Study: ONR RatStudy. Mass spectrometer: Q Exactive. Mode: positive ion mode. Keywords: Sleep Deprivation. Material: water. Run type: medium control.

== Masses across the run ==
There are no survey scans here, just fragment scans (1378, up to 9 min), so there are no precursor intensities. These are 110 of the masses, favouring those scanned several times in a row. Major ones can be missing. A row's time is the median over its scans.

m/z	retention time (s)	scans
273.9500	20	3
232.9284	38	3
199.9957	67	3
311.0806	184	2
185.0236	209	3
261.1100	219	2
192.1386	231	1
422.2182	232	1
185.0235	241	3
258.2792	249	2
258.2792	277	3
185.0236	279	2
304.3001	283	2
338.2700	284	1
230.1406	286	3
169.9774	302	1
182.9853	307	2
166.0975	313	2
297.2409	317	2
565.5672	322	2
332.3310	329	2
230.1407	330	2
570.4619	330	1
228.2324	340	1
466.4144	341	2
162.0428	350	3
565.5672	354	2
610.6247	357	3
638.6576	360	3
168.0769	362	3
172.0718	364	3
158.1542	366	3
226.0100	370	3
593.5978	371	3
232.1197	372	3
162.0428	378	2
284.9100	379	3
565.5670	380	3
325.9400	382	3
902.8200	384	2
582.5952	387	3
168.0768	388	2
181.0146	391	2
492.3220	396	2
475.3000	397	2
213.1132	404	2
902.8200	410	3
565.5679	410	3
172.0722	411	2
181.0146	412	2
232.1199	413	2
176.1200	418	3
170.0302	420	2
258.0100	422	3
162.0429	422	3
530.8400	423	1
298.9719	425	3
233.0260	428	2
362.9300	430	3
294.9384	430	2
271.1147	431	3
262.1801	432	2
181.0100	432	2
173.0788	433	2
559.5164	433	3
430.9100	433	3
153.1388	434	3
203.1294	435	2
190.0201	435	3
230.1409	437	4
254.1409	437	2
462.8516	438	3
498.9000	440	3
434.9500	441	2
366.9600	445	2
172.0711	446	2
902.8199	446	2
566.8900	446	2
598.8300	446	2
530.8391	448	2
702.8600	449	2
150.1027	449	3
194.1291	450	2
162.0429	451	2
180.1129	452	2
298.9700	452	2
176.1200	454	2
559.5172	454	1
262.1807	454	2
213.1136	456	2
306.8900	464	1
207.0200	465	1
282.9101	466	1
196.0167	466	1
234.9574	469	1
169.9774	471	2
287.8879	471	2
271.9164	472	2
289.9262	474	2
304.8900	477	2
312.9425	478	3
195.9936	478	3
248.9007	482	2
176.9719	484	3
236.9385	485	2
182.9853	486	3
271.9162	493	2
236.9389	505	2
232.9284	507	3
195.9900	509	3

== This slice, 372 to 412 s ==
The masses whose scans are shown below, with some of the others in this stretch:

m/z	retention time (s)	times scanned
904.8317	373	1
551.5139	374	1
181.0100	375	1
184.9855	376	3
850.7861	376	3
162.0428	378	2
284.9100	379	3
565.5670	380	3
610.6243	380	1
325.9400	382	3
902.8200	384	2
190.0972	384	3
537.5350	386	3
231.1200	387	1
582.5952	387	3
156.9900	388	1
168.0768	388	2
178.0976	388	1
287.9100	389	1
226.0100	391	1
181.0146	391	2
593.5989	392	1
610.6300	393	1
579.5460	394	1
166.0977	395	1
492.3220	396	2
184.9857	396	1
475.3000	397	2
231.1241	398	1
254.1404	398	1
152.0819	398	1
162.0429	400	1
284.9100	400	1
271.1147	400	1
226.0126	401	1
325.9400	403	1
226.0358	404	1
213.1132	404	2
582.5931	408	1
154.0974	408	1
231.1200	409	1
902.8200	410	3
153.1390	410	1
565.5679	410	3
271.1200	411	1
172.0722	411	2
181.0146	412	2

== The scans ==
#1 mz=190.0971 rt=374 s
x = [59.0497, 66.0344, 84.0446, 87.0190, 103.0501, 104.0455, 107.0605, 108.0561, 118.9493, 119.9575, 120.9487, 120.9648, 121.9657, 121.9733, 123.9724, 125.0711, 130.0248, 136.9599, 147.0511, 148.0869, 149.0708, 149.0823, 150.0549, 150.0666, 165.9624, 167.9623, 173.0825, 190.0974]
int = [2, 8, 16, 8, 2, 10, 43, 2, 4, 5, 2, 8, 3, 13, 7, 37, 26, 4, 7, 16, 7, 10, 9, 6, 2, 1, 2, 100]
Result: C10H12N3O+; most likely C10H11N3O as [M+H]+. No structure assigned.
Peak formulas, by exact mass: m/z 190.0974 precursor; m/z 150.0666 C7H8N3O+; m/z 149.0708 C8H9N2O+; m/z 148.0869 C8H10N3+; m/z 125.0711 C6H9N2O+; m/z 108.0561 C5H6N3+; m/z 107.0605 C6H7N2+; m/z 84.0446 C4H6NO+; m/z 66.0344 C4H4N+; m/z 59.0497 C3H7O+
Possible structures for C10H11N3O [M+H]+ (probability): Cc1cc(C)n2c(=O)cc(C)nc2n1 (in silico): 0.20; not listed: 0.80

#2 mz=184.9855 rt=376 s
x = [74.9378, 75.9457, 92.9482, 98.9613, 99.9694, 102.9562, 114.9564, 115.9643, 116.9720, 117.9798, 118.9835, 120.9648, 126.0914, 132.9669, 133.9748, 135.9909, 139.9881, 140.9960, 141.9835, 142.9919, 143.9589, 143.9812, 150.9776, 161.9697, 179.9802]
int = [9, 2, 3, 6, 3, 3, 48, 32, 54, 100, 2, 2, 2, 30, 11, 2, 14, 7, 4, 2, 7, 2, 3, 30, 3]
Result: Reads as inorganic or metal-containing ion.

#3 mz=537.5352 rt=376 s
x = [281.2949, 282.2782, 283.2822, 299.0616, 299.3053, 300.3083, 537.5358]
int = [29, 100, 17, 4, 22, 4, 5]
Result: Tentatively N-[2-(hexadecanoylamino)ethyl]hexadecanamide, CCCCCCCCCCCCCCCC(=O)NCCNC(=O)CCCCCCCCCCCCCCC or a related isomer (C34H68N2O2, [M+H]+). Class: Fatty Acyls.
Peak formulas, by exact mass: m/z 537.5358 precursor; m/z 299.3053 C18H39N2O+; m/z 282.2782 C18H36NO+; m/z 281.2949 C18H37N2+

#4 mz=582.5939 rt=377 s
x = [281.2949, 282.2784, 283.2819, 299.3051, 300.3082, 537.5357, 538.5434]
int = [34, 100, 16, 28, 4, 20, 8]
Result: [M+NH4]+ of C36H72N2O2; probably N-[2-(hexadecanoylamino)ethyl]octadecanamide, CCCCCCCCCCCCCCCCCC(=O)NCCNC(=O)CCCCCCCCCCCCCCC or a near isomer.
Peak formulas, by exact mass: m/z 537.5357 C34H69N2O2+; m/z 299.3051 C18H39N2O+; m/z 282.2784 C18H36NO+; m/z 281.2949 C18H37N2+

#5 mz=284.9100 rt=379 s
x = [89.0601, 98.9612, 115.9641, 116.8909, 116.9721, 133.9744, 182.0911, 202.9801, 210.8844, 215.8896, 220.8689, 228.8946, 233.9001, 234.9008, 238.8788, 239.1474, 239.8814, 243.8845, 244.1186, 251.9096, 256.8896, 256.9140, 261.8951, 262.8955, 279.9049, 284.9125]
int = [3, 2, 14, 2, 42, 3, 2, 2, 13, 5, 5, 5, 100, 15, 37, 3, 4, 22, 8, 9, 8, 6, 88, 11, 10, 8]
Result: Reads as inorganic or metal-containing ion.

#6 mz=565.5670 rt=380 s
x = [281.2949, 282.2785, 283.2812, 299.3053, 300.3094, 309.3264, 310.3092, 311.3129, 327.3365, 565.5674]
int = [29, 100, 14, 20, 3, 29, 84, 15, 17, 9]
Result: [M+H]+ of C36H72N2O2; probably N-[2-(hexadecanoylamino)ethyl]octadecanamide, CCCCCCCCCCCCCCCCCC(=O)NCCNC(=O)CCCCCCCCCCCCCCC or a near isomer. Class: Fatty Acyls.
Peak formulas, by exact mass: m/z 565.5674 precursor; m/z 327.3365 C20H43N2O+; m/z 310.3092 C20H40NO+; m/z 309.3264 C20H41N2+; m/z 299.3053 C18H39N2O+; m/z 282.2785 C18H36NO+; m/z 281.2949 C18H37N2+

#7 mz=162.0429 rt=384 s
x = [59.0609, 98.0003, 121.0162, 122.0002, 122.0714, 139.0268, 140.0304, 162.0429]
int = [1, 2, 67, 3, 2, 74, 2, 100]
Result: Reads as calcium adduct ion (CaC2H10N4O2+).

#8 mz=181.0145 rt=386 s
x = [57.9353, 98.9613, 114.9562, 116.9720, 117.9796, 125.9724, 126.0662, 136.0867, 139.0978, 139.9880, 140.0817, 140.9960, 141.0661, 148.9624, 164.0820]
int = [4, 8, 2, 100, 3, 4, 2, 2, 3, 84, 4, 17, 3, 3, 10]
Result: Reads as nickel adduct ion (NiC6H9N3+).

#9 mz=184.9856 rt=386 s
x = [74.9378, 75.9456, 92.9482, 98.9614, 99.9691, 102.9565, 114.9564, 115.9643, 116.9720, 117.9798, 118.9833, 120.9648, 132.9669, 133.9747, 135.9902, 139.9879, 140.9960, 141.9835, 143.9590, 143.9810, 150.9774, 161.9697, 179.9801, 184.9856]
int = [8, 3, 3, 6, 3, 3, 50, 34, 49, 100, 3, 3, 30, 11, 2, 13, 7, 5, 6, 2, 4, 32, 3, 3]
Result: Reads as inorganic or metal-containing ion.

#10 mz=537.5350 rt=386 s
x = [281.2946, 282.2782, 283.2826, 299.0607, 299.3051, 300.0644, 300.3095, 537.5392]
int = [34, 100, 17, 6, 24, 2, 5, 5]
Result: Tentatively N-[2-(hexadecanoylamino)ethyl]hexadecanamide, CCCCCCCCCCCCCCCC(=O)NCCNC(=O)CCCCCCCCCCCCCCC or a related isomer (C34H68N2O2, [M+H]+). Class: Fatty Acyls.
Peak formulas, by exact mass: m/z 537.5392 precursor; m/z 299.3051 C18H39N2O+; m/z 282.2782 C18H36NO+; m/z 281.2946 C18H37N2+

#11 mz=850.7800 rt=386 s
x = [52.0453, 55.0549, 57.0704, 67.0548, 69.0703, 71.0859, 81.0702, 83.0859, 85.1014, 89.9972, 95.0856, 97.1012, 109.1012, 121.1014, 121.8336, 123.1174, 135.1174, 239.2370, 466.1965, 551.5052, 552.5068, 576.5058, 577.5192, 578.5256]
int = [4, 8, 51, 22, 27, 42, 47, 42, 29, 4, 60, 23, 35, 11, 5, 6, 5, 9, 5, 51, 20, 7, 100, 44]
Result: Tentative composition C53H102NO6+.

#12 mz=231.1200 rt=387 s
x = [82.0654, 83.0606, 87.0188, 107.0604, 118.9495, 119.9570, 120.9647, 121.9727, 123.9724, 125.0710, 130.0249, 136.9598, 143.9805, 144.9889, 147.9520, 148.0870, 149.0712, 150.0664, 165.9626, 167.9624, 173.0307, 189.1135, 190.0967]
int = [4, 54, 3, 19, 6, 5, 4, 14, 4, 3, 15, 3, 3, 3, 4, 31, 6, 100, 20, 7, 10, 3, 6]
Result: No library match. No formula scored well. Fragments with one fitting formula: 148.0870 C8H10N3+, 107.0604 C6H7N2+, 83.0606 C4H7N2+.

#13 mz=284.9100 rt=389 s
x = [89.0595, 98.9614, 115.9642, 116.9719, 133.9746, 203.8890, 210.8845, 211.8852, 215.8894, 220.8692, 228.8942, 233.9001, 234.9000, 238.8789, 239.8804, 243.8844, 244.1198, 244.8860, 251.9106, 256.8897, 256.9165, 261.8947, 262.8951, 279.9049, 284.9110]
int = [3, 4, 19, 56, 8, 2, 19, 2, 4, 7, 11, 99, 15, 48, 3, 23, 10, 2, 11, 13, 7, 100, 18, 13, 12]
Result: Reads as inorganic or metal-containing ion.

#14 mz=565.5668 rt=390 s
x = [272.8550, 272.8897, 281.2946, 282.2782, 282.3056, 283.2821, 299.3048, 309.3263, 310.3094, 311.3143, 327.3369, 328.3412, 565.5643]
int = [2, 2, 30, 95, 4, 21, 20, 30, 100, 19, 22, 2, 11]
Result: [M+H]+ of C36H72N2O2; probably N-[2-(hexadecanoylamino)ethyl]octadecanamide, CCCCCCCCCCCCCCCCCC(=O)NCCNC(=O)CCCCCCCCCCCCCCC or a near isomer. Class: Fatty Acyls.
Peak formulas, by exact mass: m/z 565.5643 precursor; m/z 327.3369 C20H43N2O+; m/z 310.3094 C20H40NO+; m/z 309.3263 C20H41N2+; m/z 299.3048 C18H39N2O+; m/z 282.2782 C18H36NO+; m/z 281.2946 C18H37N2+

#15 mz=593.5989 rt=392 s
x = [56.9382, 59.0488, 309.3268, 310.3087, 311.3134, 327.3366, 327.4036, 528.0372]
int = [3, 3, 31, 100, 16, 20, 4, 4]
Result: Tentative composition C38H77N2O2+. The call may need more than this one scan.

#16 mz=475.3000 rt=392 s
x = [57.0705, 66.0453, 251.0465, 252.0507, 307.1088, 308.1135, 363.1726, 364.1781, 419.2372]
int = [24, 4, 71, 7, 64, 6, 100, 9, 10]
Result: C28H44O4P+; most likely C28H43O4P as [M+H]+. No structure assigned. Class: Organic phosphoric acids and derivatives.
Peak formulas, by exact mass: m/z 419.2372 C24H36O4P+; m/z 363.1726 C20H28O4P+; m/z 307.1088 C16H20O4P+; m/z 251.0465 C12H12O4P+; m/z 57.0705 C4H9+

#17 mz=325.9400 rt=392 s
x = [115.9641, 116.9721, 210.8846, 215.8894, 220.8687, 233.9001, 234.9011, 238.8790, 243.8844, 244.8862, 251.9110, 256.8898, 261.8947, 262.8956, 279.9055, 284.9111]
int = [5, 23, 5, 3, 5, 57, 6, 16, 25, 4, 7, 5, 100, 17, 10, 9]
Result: Reads as inorganic or metal-containing ion.

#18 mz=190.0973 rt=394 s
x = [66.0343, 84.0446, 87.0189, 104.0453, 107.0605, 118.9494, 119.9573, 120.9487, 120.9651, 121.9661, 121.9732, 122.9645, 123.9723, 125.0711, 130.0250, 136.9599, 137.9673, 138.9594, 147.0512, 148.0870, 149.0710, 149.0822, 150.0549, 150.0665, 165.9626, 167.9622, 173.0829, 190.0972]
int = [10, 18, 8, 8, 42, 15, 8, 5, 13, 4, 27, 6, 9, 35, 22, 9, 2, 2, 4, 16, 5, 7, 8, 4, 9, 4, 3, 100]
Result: C10H12N3O+; most likely C10H11N3O as [M+H]+. No structure assigned.

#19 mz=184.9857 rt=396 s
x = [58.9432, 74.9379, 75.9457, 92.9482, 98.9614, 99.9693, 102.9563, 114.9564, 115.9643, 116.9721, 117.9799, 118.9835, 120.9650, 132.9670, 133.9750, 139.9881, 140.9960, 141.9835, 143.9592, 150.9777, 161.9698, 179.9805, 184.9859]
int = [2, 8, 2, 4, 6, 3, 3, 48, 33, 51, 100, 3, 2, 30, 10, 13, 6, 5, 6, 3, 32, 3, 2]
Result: Reads as inorganic or metal-containing ion.

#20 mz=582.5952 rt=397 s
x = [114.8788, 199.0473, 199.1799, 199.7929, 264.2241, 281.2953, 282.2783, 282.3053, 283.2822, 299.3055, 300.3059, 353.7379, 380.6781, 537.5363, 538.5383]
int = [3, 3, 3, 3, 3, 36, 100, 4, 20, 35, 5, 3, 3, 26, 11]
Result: [M+NH4]+ of C36H72N2O2; probably N-[2-(hexadecanoylamino)ethyl]octadecanamide, CCCCCCCCCCCCCCCCCC(=O)NCCNC(=O)CCCCCCCCCCCCCCC or a near isomer.
Peak formulas, by exact mass: m/z 537.5363 C34H69N2O2+; m/z 299.3055 C18H39N2O+; m/z 282.2783 C18H36NO+; m/z 281.2953 C18H37N2+

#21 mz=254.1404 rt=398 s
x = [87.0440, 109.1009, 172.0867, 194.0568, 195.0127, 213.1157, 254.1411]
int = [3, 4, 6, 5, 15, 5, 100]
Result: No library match. No formula scored well. Fragments with one fitting formula: 172.0867 C10H10N3+, 109.1009 C8H13+, 87.0440 C4H7O2+.

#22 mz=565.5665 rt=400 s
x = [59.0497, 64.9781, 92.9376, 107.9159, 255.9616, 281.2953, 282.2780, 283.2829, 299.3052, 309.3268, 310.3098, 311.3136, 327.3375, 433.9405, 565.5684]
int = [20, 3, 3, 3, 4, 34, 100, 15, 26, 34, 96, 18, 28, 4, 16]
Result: [M+H]+ of C36H72N2O2; probably N-[2-(hexadecanoylamino)ethyl]octadecanamide, CCCCCCCCCCCCCCCCCC(=O)NCCNC(=O)CCCCCCCCCCCCCCC or a near isomer. Class: Fatty Acyls.
Peak formulas, by exact mass: m/z 565.5684 precursor; m/z 327.3375 C20H43N2O+; m/z 310.3098 C20H40NO+; m/z 309.3268 C20H41N2+; m/z 299.3052 C18H39N2O+; m/z 282.2780 C18H36NO+; m/z 281.2953 C18H37N2+; m/z 59.0497 C3H7O+

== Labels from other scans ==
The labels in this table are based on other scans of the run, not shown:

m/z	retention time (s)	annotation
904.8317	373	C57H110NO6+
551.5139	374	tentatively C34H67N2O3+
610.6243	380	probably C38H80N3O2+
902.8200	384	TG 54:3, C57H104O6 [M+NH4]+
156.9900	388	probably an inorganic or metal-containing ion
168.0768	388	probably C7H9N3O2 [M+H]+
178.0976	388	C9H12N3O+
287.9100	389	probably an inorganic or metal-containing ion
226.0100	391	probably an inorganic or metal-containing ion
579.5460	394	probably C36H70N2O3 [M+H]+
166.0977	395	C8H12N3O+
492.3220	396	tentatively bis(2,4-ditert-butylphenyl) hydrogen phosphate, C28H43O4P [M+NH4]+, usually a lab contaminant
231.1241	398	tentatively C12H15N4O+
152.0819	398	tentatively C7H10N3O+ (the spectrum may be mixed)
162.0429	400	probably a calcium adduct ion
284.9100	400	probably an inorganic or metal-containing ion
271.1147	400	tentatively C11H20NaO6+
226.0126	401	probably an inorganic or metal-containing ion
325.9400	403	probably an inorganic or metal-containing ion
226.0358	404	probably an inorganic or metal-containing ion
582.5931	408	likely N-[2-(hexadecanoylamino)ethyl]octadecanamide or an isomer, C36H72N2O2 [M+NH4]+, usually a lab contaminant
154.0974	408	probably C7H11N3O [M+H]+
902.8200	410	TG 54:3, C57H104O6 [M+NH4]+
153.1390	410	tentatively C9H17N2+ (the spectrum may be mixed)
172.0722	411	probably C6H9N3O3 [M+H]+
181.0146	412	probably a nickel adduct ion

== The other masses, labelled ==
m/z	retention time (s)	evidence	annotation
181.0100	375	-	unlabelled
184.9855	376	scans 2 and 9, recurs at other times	probably an inorganic or metal-containing ion (perhaps background, or a peak's tail)
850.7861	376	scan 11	perhaps an isotope peak of C53H102NO6+
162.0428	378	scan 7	probably a calcium adduct ion
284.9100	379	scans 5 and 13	probably an inorganic or metal-containing ion
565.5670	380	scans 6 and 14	likely N-[2-(hexadecanoylamino)ethyl]octadecanamide or an isomer, C36H72N2O2 [M+H]+, usually a lab contaminant
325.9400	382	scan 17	probably an inorganic or metal-containing ion
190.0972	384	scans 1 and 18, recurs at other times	probably C10H11N3O [M+H]+ (perhaps background, or a peak's tail)
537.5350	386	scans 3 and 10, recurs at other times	tentatively N-[2-(hexadecanoylamino)ethyl]hexadecanamide or an isomer, C34H68N2O2 [M+H]+, usually a lab contaminant (perhaps background, or a peak's tail)
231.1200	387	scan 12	unlabelled
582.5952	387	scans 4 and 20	likely N-[2-(hexadecanoylamino)ethyl]octadecanamide or an isomer, C36H72N2O2 [M+NH4]+, usually a lab contaminant
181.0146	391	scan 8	probably a nickel adduct ion
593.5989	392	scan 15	tentatively C38H77N2O2+
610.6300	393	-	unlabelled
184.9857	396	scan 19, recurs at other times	probably an inorganic or metal-containing ion (perhaps background, or a peak's tail)
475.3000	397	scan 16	probably C28H43O4P [M+H]+
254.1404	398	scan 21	unlabelled
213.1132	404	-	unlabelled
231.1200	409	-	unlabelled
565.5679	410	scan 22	likely N-[2-(hexadecanoylamino)ethyl]octadecanamide or an isomer, C36H72N2O2 [M+H]+, usually a lab contaminant
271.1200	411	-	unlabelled